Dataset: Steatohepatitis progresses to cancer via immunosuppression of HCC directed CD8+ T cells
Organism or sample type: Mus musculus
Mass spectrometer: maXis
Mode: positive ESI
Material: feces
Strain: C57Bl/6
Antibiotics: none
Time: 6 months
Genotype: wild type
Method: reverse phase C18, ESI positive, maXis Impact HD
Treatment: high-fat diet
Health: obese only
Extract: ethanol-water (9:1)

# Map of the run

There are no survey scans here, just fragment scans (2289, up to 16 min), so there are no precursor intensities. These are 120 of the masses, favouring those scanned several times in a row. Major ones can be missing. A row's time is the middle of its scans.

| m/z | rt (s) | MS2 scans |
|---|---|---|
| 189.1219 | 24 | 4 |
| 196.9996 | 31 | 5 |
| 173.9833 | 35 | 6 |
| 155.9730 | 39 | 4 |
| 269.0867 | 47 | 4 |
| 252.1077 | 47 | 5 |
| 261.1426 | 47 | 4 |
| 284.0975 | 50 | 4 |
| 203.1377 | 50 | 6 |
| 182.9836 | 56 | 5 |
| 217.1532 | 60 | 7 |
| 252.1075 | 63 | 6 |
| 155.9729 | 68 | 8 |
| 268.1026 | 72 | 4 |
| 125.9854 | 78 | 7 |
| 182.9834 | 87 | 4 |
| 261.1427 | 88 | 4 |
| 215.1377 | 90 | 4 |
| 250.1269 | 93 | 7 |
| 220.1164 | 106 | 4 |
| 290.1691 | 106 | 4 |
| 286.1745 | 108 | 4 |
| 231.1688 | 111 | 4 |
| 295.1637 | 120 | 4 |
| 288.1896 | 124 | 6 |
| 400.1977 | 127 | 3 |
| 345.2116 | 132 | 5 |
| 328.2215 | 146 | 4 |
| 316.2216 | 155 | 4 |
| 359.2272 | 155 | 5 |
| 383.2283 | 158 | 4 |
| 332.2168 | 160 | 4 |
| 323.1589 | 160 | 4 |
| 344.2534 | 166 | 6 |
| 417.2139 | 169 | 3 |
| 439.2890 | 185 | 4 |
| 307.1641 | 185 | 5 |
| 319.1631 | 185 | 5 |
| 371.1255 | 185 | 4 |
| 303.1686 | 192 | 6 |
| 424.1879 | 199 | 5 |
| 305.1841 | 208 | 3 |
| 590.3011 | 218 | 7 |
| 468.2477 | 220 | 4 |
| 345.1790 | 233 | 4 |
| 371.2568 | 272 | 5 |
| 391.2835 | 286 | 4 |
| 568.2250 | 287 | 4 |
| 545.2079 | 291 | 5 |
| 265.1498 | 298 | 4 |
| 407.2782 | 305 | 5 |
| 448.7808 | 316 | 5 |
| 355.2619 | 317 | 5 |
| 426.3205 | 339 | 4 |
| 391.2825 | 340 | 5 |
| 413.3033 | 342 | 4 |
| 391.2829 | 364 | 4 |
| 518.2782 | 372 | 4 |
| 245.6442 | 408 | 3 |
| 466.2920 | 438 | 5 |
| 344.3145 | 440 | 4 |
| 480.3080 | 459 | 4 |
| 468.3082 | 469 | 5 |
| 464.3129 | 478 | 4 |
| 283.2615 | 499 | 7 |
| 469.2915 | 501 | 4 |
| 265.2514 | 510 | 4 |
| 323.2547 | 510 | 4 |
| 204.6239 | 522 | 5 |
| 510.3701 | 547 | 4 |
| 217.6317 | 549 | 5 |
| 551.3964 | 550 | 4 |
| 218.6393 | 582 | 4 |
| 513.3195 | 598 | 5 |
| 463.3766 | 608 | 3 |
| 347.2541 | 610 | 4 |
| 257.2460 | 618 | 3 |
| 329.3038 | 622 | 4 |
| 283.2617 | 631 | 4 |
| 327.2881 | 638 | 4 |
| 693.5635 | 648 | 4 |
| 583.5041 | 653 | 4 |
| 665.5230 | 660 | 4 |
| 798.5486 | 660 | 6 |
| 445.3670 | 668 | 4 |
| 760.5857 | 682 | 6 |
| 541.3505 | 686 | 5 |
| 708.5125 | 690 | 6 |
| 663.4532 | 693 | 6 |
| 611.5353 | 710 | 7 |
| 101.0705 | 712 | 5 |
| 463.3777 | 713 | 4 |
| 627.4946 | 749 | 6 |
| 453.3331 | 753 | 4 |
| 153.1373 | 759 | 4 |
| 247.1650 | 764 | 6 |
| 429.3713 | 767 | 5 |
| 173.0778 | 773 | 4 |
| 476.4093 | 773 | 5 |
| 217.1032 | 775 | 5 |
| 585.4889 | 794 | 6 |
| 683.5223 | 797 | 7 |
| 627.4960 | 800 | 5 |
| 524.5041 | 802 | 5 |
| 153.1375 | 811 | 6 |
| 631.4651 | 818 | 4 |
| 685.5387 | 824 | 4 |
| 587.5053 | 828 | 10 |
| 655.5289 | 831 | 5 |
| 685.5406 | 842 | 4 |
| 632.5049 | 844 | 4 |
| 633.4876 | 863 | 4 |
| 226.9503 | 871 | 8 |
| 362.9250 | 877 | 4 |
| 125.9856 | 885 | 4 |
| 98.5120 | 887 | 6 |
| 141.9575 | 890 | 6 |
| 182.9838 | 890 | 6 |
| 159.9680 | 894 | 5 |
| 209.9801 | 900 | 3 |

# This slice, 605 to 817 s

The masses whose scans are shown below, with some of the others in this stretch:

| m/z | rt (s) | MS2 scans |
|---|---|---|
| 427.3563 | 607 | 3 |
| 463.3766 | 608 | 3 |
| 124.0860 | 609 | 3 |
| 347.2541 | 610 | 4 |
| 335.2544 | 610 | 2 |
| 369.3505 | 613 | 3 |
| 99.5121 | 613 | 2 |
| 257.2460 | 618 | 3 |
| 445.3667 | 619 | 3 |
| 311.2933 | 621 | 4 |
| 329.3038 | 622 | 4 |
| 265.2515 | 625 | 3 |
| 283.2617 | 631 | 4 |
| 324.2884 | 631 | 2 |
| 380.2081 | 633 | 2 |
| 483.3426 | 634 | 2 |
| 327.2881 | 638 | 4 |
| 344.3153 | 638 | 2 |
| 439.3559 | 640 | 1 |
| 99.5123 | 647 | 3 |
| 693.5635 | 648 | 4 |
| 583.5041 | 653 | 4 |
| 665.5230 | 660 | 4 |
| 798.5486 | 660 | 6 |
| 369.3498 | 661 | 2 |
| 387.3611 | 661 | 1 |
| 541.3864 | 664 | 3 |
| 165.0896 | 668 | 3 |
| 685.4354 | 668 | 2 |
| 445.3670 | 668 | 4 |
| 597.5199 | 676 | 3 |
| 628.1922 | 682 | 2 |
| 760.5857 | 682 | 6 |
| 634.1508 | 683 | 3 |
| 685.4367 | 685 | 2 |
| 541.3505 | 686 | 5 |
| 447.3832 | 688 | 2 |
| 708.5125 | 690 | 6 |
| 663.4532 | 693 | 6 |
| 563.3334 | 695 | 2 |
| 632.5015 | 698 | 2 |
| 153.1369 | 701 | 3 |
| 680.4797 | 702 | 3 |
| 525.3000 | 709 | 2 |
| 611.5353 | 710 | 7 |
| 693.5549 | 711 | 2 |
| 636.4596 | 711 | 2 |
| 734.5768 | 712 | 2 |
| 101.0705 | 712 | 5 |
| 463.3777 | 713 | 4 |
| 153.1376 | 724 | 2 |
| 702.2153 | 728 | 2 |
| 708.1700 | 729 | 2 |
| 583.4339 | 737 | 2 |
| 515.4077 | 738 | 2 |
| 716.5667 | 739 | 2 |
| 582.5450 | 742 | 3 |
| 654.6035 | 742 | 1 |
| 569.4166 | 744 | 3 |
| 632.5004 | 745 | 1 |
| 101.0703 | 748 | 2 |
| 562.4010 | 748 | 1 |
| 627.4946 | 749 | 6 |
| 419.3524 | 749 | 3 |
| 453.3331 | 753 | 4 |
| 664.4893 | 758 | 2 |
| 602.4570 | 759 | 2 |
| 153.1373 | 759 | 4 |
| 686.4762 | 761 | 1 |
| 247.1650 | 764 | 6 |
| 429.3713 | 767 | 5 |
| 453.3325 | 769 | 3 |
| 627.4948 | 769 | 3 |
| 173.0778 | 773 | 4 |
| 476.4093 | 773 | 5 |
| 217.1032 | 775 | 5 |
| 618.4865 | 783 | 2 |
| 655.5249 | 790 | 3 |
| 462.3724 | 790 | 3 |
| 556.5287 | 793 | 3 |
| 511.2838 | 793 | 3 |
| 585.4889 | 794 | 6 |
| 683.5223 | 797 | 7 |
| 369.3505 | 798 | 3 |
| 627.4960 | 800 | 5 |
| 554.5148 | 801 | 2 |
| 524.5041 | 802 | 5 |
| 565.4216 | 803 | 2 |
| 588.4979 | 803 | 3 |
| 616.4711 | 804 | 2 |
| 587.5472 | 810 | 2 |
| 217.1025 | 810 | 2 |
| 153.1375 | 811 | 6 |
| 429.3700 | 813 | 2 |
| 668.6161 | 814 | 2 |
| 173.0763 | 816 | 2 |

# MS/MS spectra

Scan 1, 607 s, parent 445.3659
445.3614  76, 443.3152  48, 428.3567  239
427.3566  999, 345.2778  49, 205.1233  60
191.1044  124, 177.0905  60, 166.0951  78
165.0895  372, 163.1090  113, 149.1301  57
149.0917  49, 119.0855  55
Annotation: Ion formula C29H49O3+; adduct and structure open. This scan alone may not settle the call. (p = 0.96).
Peak assignments:
445.3614 = C29H49O3+ precursor
427.3566 = C29H47O2+ (loss of H2O)
345.2778 = C23H37O2+ (loss of C6H12O)
191.1044 = C12H15O2+
177.0905 = C11H13O2+
165.0895 = C10H13O2+
119.0855 = C9H11+

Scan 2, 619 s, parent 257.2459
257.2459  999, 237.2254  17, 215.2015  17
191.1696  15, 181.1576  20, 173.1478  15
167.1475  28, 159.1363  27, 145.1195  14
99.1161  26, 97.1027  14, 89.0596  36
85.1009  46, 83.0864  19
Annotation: Ion formula C16H33O2+; adduct and structure open.

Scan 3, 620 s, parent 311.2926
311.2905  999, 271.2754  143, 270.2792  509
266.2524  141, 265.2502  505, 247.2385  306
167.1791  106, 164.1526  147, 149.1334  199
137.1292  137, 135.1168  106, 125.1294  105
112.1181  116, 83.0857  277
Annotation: Ion formula C20H39O2+; adduct and structure open.

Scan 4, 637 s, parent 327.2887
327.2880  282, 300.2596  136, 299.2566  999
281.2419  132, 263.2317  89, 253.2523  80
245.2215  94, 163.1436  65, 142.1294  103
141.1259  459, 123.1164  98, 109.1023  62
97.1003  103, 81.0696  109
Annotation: C20H39O3+; most likely C20H38O3 as [M+H]+. No structure assigned. (p = 0.96).
Candidates for C20H38O3 [M+H]+, with the chance of each:
0.25 ethyl 10-oxooctadecanoate, CCCCCCCCC(=O)CCCCCCCCC(=O)OCC
0.75 not listed
Peak assignments:
327.2880 = C20H39O3+ precursor
299.2566 = C18H35O3+ (loss of C2H4)
253.2523 = C17H33O+ (loss of C3H6O2)
141.1259 = C9H17O+ (loss of C11H22O2)
123.1164 = C9H15+
97.1003 = C7H13+
81.0696 = C6H9+

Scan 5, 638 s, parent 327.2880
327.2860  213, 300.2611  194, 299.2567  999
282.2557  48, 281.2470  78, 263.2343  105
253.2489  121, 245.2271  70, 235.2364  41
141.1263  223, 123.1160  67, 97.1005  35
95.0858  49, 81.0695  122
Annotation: C20H39O3+; most likely C20H38O3 as [M+H]+. No structure assigned. (p = 0.97).
Candidates for C20H38O3 [M+H]+, with the chance of each:
0.25 ethyl 10-oxooctadecanoate, CCCCCCCCC(=O)CCCCCCCCC(=O)OCC
0.75 not listed
Peak assignments:
327.2860 = C20H39O3+ precursor
299.2567 = C18H35O3+ (loss of C2H4)
281.2470 = C18H33O2+ (loss of C2H6O)
263.2343 = C18H31O+
253.2489 = C17H33O+ (loss of C3H6O2)
245.2271 = C18H29+
141.1263 = C9H17O+ (loss of C11H22O2)
123.1160 = C9H15+
95.0858 = C7H11+
81.0695 = C6H9+

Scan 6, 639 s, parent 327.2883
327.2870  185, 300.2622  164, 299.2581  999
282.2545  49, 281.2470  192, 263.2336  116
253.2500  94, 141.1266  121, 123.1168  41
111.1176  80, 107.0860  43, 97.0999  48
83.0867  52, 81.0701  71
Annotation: C20H39O3+; most likely C20H38O3 as [M+H]+. No structure assigned. (p = 0.97).
Candidates for C20H38O3 [M+H]+, with the chance of each:
0.25 ethyl 10-oxooctadecanoate, CCCCCCCCC(=O)CCCCCCCCC(=O)OCC
0.75 not listed
Peak assignments:
327.2870 = C20H39O3+ precursor
299.2581 = C18H35O3+ (loss of C2H4)
281.2470 = C18H33O2+ (loss of C2H6O)
263.2336 = C18H31O+
253.2500 = C17H33O+ (loss of C3H6O2)
141.1266 = C9H17O+ (loss of C11H22O2)
123.1168 = C9H15+
111.1176 = C8H15+
107.0860 = C8H11+
97.0999 = C7H13+
81.0701 = C6H9+

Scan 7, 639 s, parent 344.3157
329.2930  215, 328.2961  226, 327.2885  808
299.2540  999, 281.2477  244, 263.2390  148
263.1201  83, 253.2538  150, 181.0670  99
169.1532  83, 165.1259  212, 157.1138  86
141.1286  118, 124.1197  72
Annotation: Comes out with scan 4, and together they fit one molecule, C20H38O3, as [M+H]+ there and [M+NH4]+ here. That would make the ion C20H42NO3+.
Candidates for C20H38O3 [M+NH4]+, with the chance of each:
0.15 ethyl 10-oxooctadecanoate, CCCCCCCCC(=O)CCCCCCCCC(=O)OCC
0.85 not listed
Peak assignments:
327.2885 = C20H39O3+ (loss of NH3)
299.2540 = C18H35O3+ (loss of C2H7N)
281.2477 = C18H33O2+
165.1259 = C11H17O+

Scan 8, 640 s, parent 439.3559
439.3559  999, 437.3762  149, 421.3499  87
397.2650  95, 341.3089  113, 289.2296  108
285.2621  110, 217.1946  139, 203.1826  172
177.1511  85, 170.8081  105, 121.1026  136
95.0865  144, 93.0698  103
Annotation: Tentative composition C30H47O2+.

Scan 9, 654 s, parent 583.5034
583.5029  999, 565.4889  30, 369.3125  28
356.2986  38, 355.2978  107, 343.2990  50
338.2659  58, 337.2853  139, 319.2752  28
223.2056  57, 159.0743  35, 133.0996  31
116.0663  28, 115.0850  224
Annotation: Tentatively 5-amino-2-(8-tridecanoyloxyhexadecanoylamino)pentanoic acid, CCCCCCCCCCCCC(=O)OC(CCCCCCCC)CCCCCCC(=O)NC(CCCN)C(=O)O or a related isomer (C34H66N2O5, [M+H]+). (p = 0.51). Likely class: Carboxylic acids and derivatives.
Candidates for C34H66N2O5 [M+H]+, with the chance of each:
0.21 5-amino-2-(8-tridecanoyloxyhexadecanoylamino)pentanoic acid, CCCCCCCCCCCCC(=O)OC(CCCCCCCC)CCCCCCC(=O)NC(CCCN)C(=O)O
0.20 NAOrn 14:0/15:0, CCCCCCCCCCCCCC(=O)OC(CCCCCCC)CCCCCCC(=O)NC(CCCN)C(=O)O
0.05 5-amino-2-(9-undecanoyloxyoctadecanoylamino)pentanoic acid, CCCCCCCCCCC(=O)OC(CCCCCCCCC)CCCCCCCC(=O)NC(CCCN)C(=O)O
0.03 5-amino-2-(9-decanoyloxynonadecanoylamino)pentanoic acid, CCCCCCCCCCC(CCCCCCCC(=O)NC(CCCN)C(=O)O)OC(=O)CCCCCCCCC
0.03 5-amino-2-(7-hexadecanoyloxytridecanoylamino)pentanoic acid, CCCCCCCCCCCCCCCC(=O)OC(CCCCCC)CCCCCC(=O)NC(CCCN)C(=O)O
0.48 not listed
Peak assignments:
583.5029 = C34H67N2O5+ precursor
565.4889 = C34H65N2O4+ (loss of H2O)
369.3125 = C21H41N2O3+
338.2659 = C20H36NO3+
337.2853 = C20H37N2O2+
319.2752 = C20H35N2O+
223.2056 = C15H27O+
159.0743 = C6H11N2O3+
133.0996 = C10H13+
115.0850 = C5H11N2O+

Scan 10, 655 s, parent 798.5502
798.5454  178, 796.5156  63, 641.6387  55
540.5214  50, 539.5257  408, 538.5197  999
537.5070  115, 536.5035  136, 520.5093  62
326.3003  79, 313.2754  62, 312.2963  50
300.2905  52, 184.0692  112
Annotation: C40H81NO12P+; most likely C40H80NO12P as [M+H]+. No structure assigned. (p = 0.91).
Peak assignments:
798.5454 = C40H81NO12P+ precursor
538.5197 = C34H68NO3+
536.5035 = C34H66NO3+
520.5093 = C34H66NO2+
300.2905 = C18H38NO2+

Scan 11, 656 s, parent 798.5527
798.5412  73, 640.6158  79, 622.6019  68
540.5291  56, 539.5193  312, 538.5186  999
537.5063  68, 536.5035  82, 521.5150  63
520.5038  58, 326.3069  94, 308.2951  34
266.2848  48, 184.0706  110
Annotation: C40H81NO12P+; most likely C40H80NO12P as [M+H]+. No structure assigned. (p = 0.92).
Peak assignments:
798.5412 = C40H81NO12P+ precursor
540.5291 = C34H70NO3+
538.5186 = C34H68NO3+
536.5035 = C34H66NO3+
520.5038 = C34H66NO2+
266.2848 = C18H36N+

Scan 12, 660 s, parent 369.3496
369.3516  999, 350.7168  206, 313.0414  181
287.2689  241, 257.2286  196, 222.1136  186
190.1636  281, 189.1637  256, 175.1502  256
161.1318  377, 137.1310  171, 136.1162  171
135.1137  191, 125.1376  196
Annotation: Small ions: 161.1318 C12H17+.

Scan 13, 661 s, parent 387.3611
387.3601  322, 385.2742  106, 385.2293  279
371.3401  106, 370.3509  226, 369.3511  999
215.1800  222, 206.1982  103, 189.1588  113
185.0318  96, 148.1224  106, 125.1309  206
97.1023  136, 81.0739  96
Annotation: Tentative composition C27H47O+. (p = 0.86).
Candidates for C27H46O [M+H]+, with the chance of each:
0.11 5alpha-cholest-7-en-3beta-ol, CC(C)CCCC(C)C1CCC2C3=CCC4CC(O)CCC4(C)C3CCC21C
0.08 CC(C)CCCC(C)C1CCC2C3CC(O)C45CC4CCC5(C)C3CCC12C
0.06 zymostenol, CC(C)CCCC(C)C1CCC2C3=C(CCC21C)C1(C)CCC(O)CC1CC3
0.75 not listed
Peak assignments:
387.3601 = C27H47O+ precursor
369.3511 = C27H45+ (loss of H2O)
215.1800 = C16H23+ (loss of C11H24O)
125.1309 = C9H17+

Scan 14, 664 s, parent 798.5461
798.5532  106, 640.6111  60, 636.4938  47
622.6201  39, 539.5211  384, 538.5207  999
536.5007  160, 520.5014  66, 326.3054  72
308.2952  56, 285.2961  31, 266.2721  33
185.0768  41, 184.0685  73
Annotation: C40H81NO12P+; most likely C40H80NO12P as [M+H]+. No structure assigned. (p = 0.92).
Peak assignments:
798.5532 = C40H81NO12P+ precursor
636.4938 = C34H71NO7P+ (loss of C6H10O5)
536.5007 = C34H66NO3+
326.3054 = C20H40NO2+
308.2952 = C20H38NO+

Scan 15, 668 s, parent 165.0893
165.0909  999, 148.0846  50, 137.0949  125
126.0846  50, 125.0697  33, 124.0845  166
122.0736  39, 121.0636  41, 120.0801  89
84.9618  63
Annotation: Neutral losses: CO to 137.0949. Small ions: 120.0801 C8H10N+.

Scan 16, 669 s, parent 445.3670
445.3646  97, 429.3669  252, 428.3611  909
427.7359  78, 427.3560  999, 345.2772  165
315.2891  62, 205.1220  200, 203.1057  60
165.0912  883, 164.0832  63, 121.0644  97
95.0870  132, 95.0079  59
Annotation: Ion formula C29H49O3+; adduct and structure open. (p = 1.00).
Peak assignments:
445.3646 = C29H49O3+ precursor
427.3560 = C29H47O2+ (loss of H2O)
345.2772 = C23H37O2+ (loss of C6H12O)
315.2891 = C19H39O3+ (loss of C10H10)
205.1220 = C13H17O2+
203.1057 = C13H15O2+
165.0912 = C10H13O2+
121.0644 = C8H9O+

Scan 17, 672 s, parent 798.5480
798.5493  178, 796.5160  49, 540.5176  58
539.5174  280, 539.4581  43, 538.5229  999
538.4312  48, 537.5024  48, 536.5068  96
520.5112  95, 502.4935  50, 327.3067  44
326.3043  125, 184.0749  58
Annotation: C40H81NO12P+; most likely C40H80NO12P as [M+H]+. No structure assigned. (p = 0.91).
Peak assignments:
798.5493 = C40H81NO12P+ precursor
539.5174 = C38H67O+
539.4581 = C33H64O3P+
538.4312 = C28H60NO8+
537.5024 = C38H65O+
502.4935 = C34H64NO+
326.3043 = C20H40NO2+
184.0749 = C12H10NO+

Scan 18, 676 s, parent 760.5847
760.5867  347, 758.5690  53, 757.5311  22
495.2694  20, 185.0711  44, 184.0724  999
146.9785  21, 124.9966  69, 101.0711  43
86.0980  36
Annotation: C42H83NO8P+; most likely C42H82NO8P as [M+H]+. No structure assigned. This scan alone may not settle the call. (p = 0.87).
Peak assignments:
760.5867 = C42H83NO8P+ precursor
184.0724 = C5H15NO4P+

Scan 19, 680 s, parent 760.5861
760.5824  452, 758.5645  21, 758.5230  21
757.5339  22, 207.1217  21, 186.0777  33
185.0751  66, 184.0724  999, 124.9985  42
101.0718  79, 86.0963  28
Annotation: Fragments are those of a phosphatidylcholine. Mass fits PC 34:1, C42H82NO8P, as [M+H]+.
Peak assignments:
760.5824 = C42H83NO8P+ precursor
184.0724 = C5H15NO4P+
124.9985 = C2H6O4P+

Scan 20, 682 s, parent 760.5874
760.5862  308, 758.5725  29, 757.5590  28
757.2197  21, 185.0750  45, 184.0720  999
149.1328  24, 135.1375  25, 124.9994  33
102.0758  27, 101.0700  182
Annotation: Level 3: PC 34:1 | C42H82NO8P | [M+H]+.
Peak assignments:
760.5862 = C42H83NO8P+ precursor
184.0720 = C5H15NO4P+

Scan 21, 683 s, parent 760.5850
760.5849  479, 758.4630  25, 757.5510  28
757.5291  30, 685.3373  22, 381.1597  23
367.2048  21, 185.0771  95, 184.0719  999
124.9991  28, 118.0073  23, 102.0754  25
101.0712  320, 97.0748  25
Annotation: [M+H]+ of PC 34:1, C42H82NO8P (rule-based lipid annotation).
Peak assignments:
760.5849 = C42H83NO8P+ precursor
184.0719 = C5H15NO4P+

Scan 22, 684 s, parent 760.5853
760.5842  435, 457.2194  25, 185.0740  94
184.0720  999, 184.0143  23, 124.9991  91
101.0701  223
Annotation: [M+H]+ of PC 34:1, C42H82NO8P (rule-based lipid annotation).
Peak assignments:
760.5842 = C42H83NO8P+ precursor
184.0720 = C5H15NO4P+
124.9991 = C2H6O4P+

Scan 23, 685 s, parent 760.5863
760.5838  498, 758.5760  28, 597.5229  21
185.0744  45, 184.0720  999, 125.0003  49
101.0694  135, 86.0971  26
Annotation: [M+H]+ of PC 34:1, C42H82NO8P (rule-based lipid annotation). Only the total of carbons and double bonds is known.
Peak assignments:
760.5838 = C42H83NO8P+ precursor
184.0720 = C5H15NO4P+
125.0003 = C2H6O4P+

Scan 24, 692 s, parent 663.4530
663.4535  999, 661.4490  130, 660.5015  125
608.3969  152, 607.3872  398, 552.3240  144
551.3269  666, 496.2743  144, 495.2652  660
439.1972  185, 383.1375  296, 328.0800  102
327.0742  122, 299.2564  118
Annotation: C42H63O4P, [M+H]+: Tris(2,4-di-tert-butylphenyl)phosphate or an isomer (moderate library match). CC(C)(C)c1ccc(OP(=O)(Oc2ccc(C(C)(C)C)cc2C(C)(C)C)Oc2ccc(C(C)(C)C)cc2C(C)(C)C)c(C(C)(C)C)c1.
Peak assignments:
663.4535 = C42H64O4P+ precursor
607.3872 = C38H56O4P+ (loss of C4H8)
551.3269 = C34H48O4P+ (loss of C8H16)
495.2652 = C30H40O4P+ (loss of C12H24)
383.1375 = C22H24O4P+
327.0742 = C18H16O4P+

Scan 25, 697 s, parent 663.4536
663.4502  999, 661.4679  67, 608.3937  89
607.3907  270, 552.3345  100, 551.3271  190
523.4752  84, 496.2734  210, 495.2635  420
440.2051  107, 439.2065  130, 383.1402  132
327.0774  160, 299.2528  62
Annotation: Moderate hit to Tris(2,4-di-tert-butylphenyl)phosphate, CC(C)(C)c1ccc(OP(=O)(Oc2ccc(C(C)(C)C)cc2C(C)(C)C)Oc2ccc(C(C)(C)C)cc2C(C)(C)C)c(C(C)(C)C)c1; C42H63O4P as [M+H]+. The formula is firmer than the structure.
Peak assignments:
663.4502 = C42H64O4P+ precursor
607.3907 = C38H56O4P+ (loss of C4H8)
551.3271 = C34H48O4P+ (loss of C8H16)
495.2635 = C30H40O4P+ (loss of C12H24)
383.1402 = C22H24O4P+

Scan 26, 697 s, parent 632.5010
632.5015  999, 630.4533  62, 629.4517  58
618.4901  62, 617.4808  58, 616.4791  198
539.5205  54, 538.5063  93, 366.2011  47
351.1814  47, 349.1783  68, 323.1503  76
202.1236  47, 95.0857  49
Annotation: Small ions: 95.0857 C7H11+.

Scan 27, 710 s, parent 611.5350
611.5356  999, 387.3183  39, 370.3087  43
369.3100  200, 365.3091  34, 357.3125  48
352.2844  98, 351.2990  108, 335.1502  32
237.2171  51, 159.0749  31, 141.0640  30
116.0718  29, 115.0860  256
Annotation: C36H71N2O5+; most likely C36H70N2O5 as [M+H]+. No structure assigned. (p = 0.95).
Candidates for C36H70N2O5 [M+H]+, with the chance of each:
0.08 CCCCCCCCCCCCCC(CC(=O)NC(CCCN)C(=O)O)OC(=O)CCCCCCCCCCCC(C)C (in silico)
0.03 CCCCCCCCCCCCCCC(=O)OC(CCCCCCCCCCCCC)CC(=O)NC(CCCN)C(=O)O (in silico)
0.03 CC(C)CCCCCCCCCCCC(=O)OC(CCCCCCCCCCC(C)C)CC(=O)NC(CCCN)C(=O)O (in silico)
0.86 not listed
Peak assignments:
611.5356 = C36H71N2O5+ precursor
387.3183 = C21H43N2O4+
369.3100 = C21H41N2O3+
357.3125 = C20H41N2O3+
352.2844 = C21H38NO3+
351.2990 = C21H39N2O2+
159.0749 = C6H11N2O3+
141.0640 = C6H9N2O2+
115.0860 = C5H11N2O+

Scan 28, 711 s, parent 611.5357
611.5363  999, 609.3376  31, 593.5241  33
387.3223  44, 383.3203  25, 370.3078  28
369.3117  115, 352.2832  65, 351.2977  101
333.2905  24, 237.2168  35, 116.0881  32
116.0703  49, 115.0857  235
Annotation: C36H71N2O5+; most likely C36H70N2O5 as [M+H]+. No structure assigned. (p = 0.96). Likely class: Carboxylic acids and derivatives.
Candidates for C36H70N2O5 [M+H]+, with the chance of each:
0.08 CCCCCCCCCCCCCC(CC(=O)NC(CCCN)C(=O)O)OC(=O)CCCCCCCCCCCC(C)C (in silico)
0.03 CCCCCCCCCCCCCCC(=O)OC(CCCCCCCCCCCCC)CC(=O)NC(CCCN)C(=O)O (in silico)
0.03 CC(C)CCCCCCCCCCCC(=O)OC(CCCCCCCCCCC(C)C)CC(=O)NC(CCCN)C(=O)O (in silico)
0.86 not listed
Peak assignments:
611.5363 = C36H71N2O5+ precursor
593.5241 = C36H69N2O4+ (loss of H2O)
387.3223 = C21H43N2O4+
369.3117 = C21H41N2O3+
352.2832 = C21H38NO3+
351.2977 = C21H39N2O2+
333.2905 = C21H37N2O+
116.0703 = C5H10NO2+
115.0857 = C5H11N2O+

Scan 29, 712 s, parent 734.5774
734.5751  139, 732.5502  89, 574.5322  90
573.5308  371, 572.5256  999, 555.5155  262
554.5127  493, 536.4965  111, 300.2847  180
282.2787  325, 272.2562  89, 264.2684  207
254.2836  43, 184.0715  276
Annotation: C40H80NO10+; most likely C40H79NO10 as [M+H]+. No structure assigned. (p = 0.97).
Peak assignments:
734.5751 = C40H80NO10+ precursor
572.5256 = C34H70NO5+ (loss of C6H10O5)
555.5155 = C38H67O2+
554.5127 = C34H68NO4+ (loss of C6H12O6)
536.4965 = C34H66NO3+ (loss of C6H14O7)
282.2787 = C18H36NO+
272.2562 = C16H34NO2+
264.2684 = C18H34N+
254.2836 = C17H36N+

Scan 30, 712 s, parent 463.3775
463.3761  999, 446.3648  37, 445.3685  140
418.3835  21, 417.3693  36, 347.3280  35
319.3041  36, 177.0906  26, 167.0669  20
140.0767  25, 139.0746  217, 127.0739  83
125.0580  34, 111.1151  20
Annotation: Ion formula C29H51O4+; adduct and structure open. (p = 0.99).
Peak assignments:
463.3761 = C29H51O4+ precursor
445.3685 = C29H49O3+ (loss of H2O)
417.3693 = C28H49O2+ (loss of CH2O2)
347.3280 = C24H43O+ (loss of C5H8O3)
177.0906 = C11H13O2+
139.0746 = C8H11O2+
127.0739 = C7H11O2+
125.0580 = C7H9O2+
111.1151 = C8H15+

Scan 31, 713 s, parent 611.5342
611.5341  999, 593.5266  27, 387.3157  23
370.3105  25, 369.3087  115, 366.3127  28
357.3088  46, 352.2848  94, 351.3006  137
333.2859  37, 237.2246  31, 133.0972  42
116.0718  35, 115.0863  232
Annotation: C36H71N2O5+; most likely C36H70N2O5 as [M+H]+. No structure assigned. (p = 0.96).
Candidates for C36H70N2O5 [M+H]+, with the chance of each:
0.08 CCCCCCCCCCCCCC(CC(=O)NC(CCCN)C(=O)O)OC(=O)CCCCCCCCCCCC(C)C (in silico)
0.03 CCCCCCCCCCCCCCC(=O)OC(CCCCCCCCCCCCC)CC(=O)NC(CCCN)C(=O)O (in silico)
0.03 CC(C)CCCCCCCCCCCC(=O)OC(CCCCCCCCCCC(C)C)CC(=O)NC(CCCN)C(=O)O (in silico)
0.86 not listed
Peak assignments:
611.5341 = C36H71N2O5+ precursor
593.5266 = C36H69N2O4+ (loss of H2O)
369.3087 = C21H41N2O3+
357.3088 = C20H41N2O3+
352.2848 = C21H38NO3+
351.3006 = C21H39N2O2+
133.0972 = C5H13N2O2+
115.0863 = C5H11N2O+

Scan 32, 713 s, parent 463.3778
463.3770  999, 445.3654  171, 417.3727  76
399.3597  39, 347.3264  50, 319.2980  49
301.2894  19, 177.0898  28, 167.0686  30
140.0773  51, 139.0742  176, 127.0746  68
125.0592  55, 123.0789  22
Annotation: Ion formula C29H51O4+; adduct and structure open. (p = 0.99).
Peak assignments:
463.3770 = C29H51O4+ precursor
445.3654 = C29H49O3+ (loss of H2O)
417.3727 = C28H49O2+ (loss of CH2O2)
399.3597 = C28H47O+ (loss of CH2O2 + H2O)
347.3264 = C24H43O+ (loss of C5H8O3)
319.2980 = C22H39O+ (loss of C7H12O3)
301.2894 = C22H37+ (loss of C7H14O4)
177.0898 = C11H13O2+
167.0686 = C9H11O3+
139.0742 = C8H11O2+
127.0746 = C7H11O2+
125.0592 = C7H9O2+
123.0789 = C8H11O+

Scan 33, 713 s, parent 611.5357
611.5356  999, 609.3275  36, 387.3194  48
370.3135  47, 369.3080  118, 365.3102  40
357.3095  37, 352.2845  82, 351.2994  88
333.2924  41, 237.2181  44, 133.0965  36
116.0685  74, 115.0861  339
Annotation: C36H71N2O5+; most likely C36H70N2O5 as [M+H]+. No structure assigned. (p = 0.95).
Candidates for C36H70N2O5 [M+H]+, with the chance of each:
0.08 CCCCCCCCCCCCCC(CC(=O)NC(CCCN)C(=O)O)OC(=O)CCCCCCCCCCCC(C)C (in silico)
0.03 CCCCCCCCCCCCCCC(=O)OC(CCCCCCCCCCCCC)CC(=O)NC(CCCN)C(=O)O (in silico)
0.03 CC(C)CCCCCCCCCCCC(=O)OC(CCCCCCCCCCC(C)C)CC(=O)NC(CCCN)C(=O)O (in silico)
0.86 not listed
Peak assignments:
611.5356 = C36H71N2O5+ precursor
387.3194 = C21H43N2O4+
369.3080 = C21H41N2O3+
357.3095 = C20H41N2O3+
352.2845 = C21H38NO3+
351.2994 = C21H39N2O2+
237.2181 = C16H29O+
133.0965 = C5H13N2O2+
115.0861 = C5H11N2O+

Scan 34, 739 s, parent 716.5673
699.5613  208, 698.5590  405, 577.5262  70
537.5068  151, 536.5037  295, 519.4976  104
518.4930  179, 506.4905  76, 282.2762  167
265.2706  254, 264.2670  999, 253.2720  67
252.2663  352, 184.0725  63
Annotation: C40H78NO9+; most likely C40H77NO9 as [M+H]+. No structure assigned. (p = 0.97).
Peak assignments:
698.5590 = C40H76NO8+ (loss of H2O)
536.5037 = C34H66NO3+ (loss of C6H12O6)
518.4930 = C34H64NO2+ (loss of C6H14O7)
506.4905 = C33H64NO2+
282.2762 = C18H36NO+
264.2670 = C18H34N+
252.2663 = C17H34N+

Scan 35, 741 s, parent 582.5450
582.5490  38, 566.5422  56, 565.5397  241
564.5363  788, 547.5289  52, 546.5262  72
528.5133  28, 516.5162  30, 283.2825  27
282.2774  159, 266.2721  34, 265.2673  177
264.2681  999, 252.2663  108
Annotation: C36H72NO4+; most likely C36H71NO4 as [M+H]+. No structure assigned. (p = 1.00).
Peak assignments:
582.5490 = C36H72NO4+ precursor
564.5363 = C36H70NO3+ (loss of H2O)
546.5262 = C36H68NO2+ (loss of 2 H2O)
282.2774 = C18H36NO+
264.2681 = C18H34N+
252.2663 = C17H34N+

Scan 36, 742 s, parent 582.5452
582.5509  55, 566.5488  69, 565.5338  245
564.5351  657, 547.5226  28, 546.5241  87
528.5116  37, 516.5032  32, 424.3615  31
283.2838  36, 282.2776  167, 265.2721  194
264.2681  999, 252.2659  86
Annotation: C36H72NO4+; most likely C36H71NO4 as [M+H]+. No structure assigned. (p = 0.98).
Peak assignments:
564.5351 = C36H70NO3+ (loss of H2O)
546.5241 = C36H68NO2+ (loss of 2 H2O)
282.2776 = C18H36NO+
264.2681 = C18H34N+
252.2659 = C17H34N+

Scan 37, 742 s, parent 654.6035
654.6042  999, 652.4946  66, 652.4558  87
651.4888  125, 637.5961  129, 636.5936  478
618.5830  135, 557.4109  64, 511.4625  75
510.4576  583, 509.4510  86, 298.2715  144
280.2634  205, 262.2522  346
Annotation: C40H80NO5+; most likely C40H79NO5 as [M+H]+. No structure assigned. (p = 0.94).
Peak assignments:
654.6042 = C40H80NO5+ precursor
636.5936 = C40H78NO4+ (loss of H2O)
618.5830 = C40H76NO3+ (loss of 2 H2O)
509.4510 = C32H61O4+ (loss of C8H19NO)
298.2715 = C18H36NO2+
280.2634 = C18H34NO+
262.2522 = C18H32N+

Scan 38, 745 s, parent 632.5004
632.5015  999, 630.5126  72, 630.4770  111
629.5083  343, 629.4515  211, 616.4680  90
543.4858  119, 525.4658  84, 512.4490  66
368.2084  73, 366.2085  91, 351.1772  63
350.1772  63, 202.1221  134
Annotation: Unassigned.

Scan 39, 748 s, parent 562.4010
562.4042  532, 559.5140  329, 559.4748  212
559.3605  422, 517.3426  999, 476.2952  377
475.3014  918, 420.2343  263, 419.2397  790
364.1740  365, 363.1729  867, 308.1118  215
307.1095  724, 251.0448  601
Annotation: Neutral losses: C2H7N to 517.3426.

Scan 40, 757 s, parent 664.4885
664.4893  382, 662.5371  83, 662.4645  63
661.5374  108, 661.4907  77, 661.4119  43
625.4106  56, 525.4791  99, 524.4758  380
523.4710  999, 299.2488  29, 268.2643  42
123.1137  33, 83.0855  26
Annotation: Fragments are those of a phosphatidylethanolamine. Mass fits PE 30:0, C35H70NO8P, as [M+H]+.
Peak assignments:
664.4893 = C35H71NO8P+ precursor
523.4710 = C33H63O4+ (loss of C2H8NO4P)
268.2643 = C17H34NO+

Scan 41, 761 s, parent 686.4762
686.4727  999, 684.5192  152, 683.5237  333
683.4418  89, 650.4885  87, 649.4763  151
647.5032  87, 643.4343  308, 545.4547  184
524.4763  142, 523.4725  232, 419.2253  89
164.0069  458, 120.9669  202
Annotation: Elutes with scan 40, and together they fit one molecule, C35H70NO8P, as [M+H]+ there and [M+Na]+ here. Tentatively the lipid PE 30:0 (C35H70NO8P, [M+Na]+). This ion alone may not settle the call. (p = 0.58).
Peak assignments:
686.4727 = C35H70NNaO8P+ precursor
649.4763 = C35H70O8P+ (loss of NNa)
523.4725 = C33H63O4+ (loss of C2H7NNaO4P)
164.0069 = C2H8NNaO4P+
120.9669 = C2H2O4P+

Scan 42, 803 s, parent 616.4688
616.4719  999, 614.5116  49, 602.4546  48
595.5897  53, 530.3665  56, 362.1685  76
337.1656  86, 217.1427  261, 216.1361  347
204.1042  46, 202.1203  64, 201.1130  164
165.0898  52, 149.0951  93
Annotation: Formula candidates: C34H67NO6P+ 0.40.

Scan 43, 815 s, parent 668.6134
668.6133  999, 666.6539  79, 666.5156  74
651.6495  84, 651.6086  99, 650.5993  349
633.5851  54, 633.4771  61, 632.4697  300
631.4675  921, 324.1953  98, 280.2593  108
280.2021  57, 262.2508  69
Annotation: Tentative composition C41H82NO5+. This scan alone may not settle the call.

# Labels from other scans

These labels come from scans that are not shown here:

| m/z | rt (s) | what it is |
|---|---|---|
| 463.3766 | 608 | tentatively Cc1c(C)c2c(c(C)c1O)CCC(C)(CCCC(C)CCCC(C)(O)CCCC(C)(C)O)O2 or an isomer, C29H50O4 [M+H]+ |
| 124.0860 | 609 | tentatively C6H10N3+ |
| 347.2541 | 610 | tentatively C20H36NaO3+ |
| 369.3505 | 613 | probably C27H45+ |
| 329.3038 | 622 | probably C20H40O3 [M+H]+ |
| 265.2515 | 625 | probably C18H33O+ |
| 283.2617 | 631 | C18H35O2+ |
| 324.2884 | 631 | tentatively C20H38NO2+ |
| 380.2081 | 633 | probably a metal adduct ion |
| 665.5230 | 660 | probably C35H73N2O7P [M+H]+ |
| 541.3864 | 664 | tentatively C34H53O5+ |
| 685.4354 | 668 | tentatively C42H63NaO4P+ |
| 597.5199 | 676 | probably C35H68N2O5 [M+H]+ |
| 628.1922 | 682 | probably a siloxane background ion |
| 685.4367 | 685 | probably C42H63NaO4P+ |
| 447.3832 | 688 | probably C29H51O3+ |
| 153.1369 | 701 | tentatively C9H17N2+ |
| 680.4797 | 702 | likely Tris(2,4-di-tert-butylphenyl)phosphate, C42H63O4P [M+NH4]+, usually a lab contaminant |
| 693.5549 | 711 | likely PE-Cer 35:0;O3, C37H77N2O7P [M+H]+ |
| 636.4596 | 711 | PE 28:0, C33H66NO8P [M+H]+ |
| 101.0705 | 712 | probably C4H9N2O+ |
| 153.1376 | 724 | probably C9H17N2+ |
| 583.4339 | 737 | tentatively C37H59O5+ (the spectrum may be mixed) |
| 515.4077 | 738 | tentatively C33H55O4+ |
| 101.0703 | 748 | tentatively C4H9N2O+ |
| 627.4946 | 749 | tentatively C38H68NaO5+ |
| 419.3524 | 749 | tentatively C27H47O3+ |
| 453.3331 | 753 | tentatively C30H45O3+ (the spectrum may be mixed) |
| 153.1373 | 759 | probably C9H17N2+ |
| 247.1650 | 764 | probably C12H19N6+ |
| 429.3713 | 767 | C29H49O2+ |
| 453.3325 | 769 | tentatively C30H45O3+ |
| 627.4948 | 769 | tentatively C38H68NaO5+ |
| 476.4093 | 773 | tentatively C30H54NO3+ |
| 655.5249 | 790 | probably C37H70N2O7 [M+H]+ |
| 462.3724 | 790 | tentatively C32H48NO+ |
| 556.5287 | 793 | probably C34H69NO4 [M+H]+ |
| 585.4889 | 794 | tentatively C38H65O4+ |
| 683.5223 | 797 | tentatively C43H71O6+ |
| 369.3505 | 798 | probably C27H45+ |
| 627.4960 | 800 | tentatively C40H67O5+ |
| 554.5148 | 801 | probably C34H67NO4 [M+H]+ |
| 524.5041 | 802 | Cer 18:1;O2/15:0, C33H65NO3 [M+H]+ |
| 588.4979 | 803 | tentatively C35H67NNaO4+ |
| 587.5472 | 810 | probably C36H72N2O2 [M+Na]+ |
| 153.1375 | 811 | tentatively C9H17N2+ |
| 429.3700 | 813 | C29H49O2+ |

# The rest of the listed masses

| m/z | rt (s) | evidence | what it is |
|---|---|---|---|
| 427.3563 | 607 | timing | probably [M+H-2H2O]+ of the molecule that gives 463.3766 (C29H50O4) |
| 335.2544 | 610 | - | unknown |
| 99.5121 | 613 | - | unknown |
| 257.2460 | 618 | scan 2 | probably C16H33O2+ |
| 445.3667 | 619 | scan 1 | probably C29H49O3+ |
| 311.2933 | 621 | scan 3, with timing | probably [M+H-H2O]+ of the molecule that gives 329.3038 (C20H40O3) |
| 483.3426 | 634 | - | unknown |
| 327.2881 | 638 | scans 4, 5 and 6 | probably C20H38O3 [M+H]+ |
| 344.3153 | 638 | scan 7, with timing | probably [M+NH4]+ of the molecule that gives 327.2881 (C20H38O3) |
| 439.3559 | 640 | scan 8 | tentatively C30H47O2+ |
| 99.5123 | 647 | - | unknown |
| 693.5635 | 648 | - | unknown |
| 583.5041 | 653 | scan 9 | tentatively 5-amino-2-(8-tridecanoyloxyhexadecanoylamino)pentanoic acid or an isomer, C34H66N2O5 [M+H]+ |
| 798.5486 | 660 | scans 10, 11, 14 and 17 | probably C40H80NO12P [M+H]+ |
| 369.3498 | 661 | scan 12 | unknown |
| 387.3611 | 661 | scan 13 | tentatively C27H47O+ |
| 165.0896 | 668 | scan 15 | unknown |
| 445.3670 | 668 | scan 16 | C29H49O3+ |
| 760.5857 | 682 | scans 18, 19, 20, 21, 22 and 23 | PC 34:1, C42H82NO8P [M+H]+ |
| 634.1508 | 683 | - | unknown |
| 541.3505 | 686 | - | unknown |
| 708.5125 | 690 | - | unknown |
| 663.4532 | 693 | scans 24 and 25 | tentatively Tris(2,4-di-tert-butylphenyl)phosphate or an isomer, C42H63O4P [M+H]+, usually a lab contaminant |
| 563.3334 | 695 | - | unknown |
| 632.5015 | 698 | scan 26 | unknown |
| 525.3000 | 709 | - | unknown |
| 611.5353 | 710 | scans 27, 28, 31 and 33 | probably C36H70N2O5 [M+H]+ |
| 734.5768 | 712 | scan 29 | probably C40H79NO10 [M+H]+ |
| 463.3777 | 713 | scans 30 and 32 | C29H51O4+ |
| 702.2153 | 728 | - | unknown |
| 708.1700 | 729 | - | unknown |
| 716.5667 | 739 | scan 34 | probably C40H77NO9 [M+H]+ |
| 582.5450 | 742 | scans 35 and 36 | probably C36H71NO4 [M+H]+ |
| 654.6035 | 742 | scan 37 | probably C40H79NO5 [M+H]+ |
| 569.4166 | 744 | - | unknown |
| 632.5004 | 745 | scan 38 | unknown |
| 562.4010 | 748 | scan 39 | unknown |
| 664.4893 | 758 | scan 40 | PE 30:0, C35H70NO8P [M+H]+ |
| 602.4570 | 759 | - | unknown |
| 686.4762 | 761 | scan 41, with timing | probably [M+Na]+ of the molecule that gives 664.4893 (PE 30:0) |
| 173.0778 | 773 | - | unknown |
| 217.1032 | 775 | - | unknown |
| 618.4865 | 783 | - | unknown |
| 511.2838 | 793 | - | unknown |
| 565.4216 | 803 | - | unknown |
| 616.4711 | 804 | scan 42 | unknown |
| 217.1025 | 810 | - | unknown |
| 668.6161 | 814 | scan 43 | tentatively C41H82NO5+ |
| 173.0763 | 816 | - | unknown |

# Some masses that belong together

- At 608 s, 2 masses probably come from one molecule, tentatively Cc1c(C)c2c(c(C)c1O)CCC(C)(CCCC(C)CCCC(C)(O)CCCC(C)(C)O)O2 or an isomer (C29H50O4): 463.3766 [M+H]+ and 427.3563 [M+H-2H2O]+.
- At 622 s, 2 masses probably come from one molecule, C20H40O3: 329.3038 [M+H]+ and 311.2933 [M+H-H2O]+.
- At 638 s, 2 masses probably come from one molecule, C20H38O3: 327.2881 [M+H]+ and 344.3153 [M+NH4]+.
- At 758 s, 2 masses probably come from one molecule, PE 30:0 (C35H70NO8P): 664.4893 [M+H]+ and 686.4762 [M+Na]+.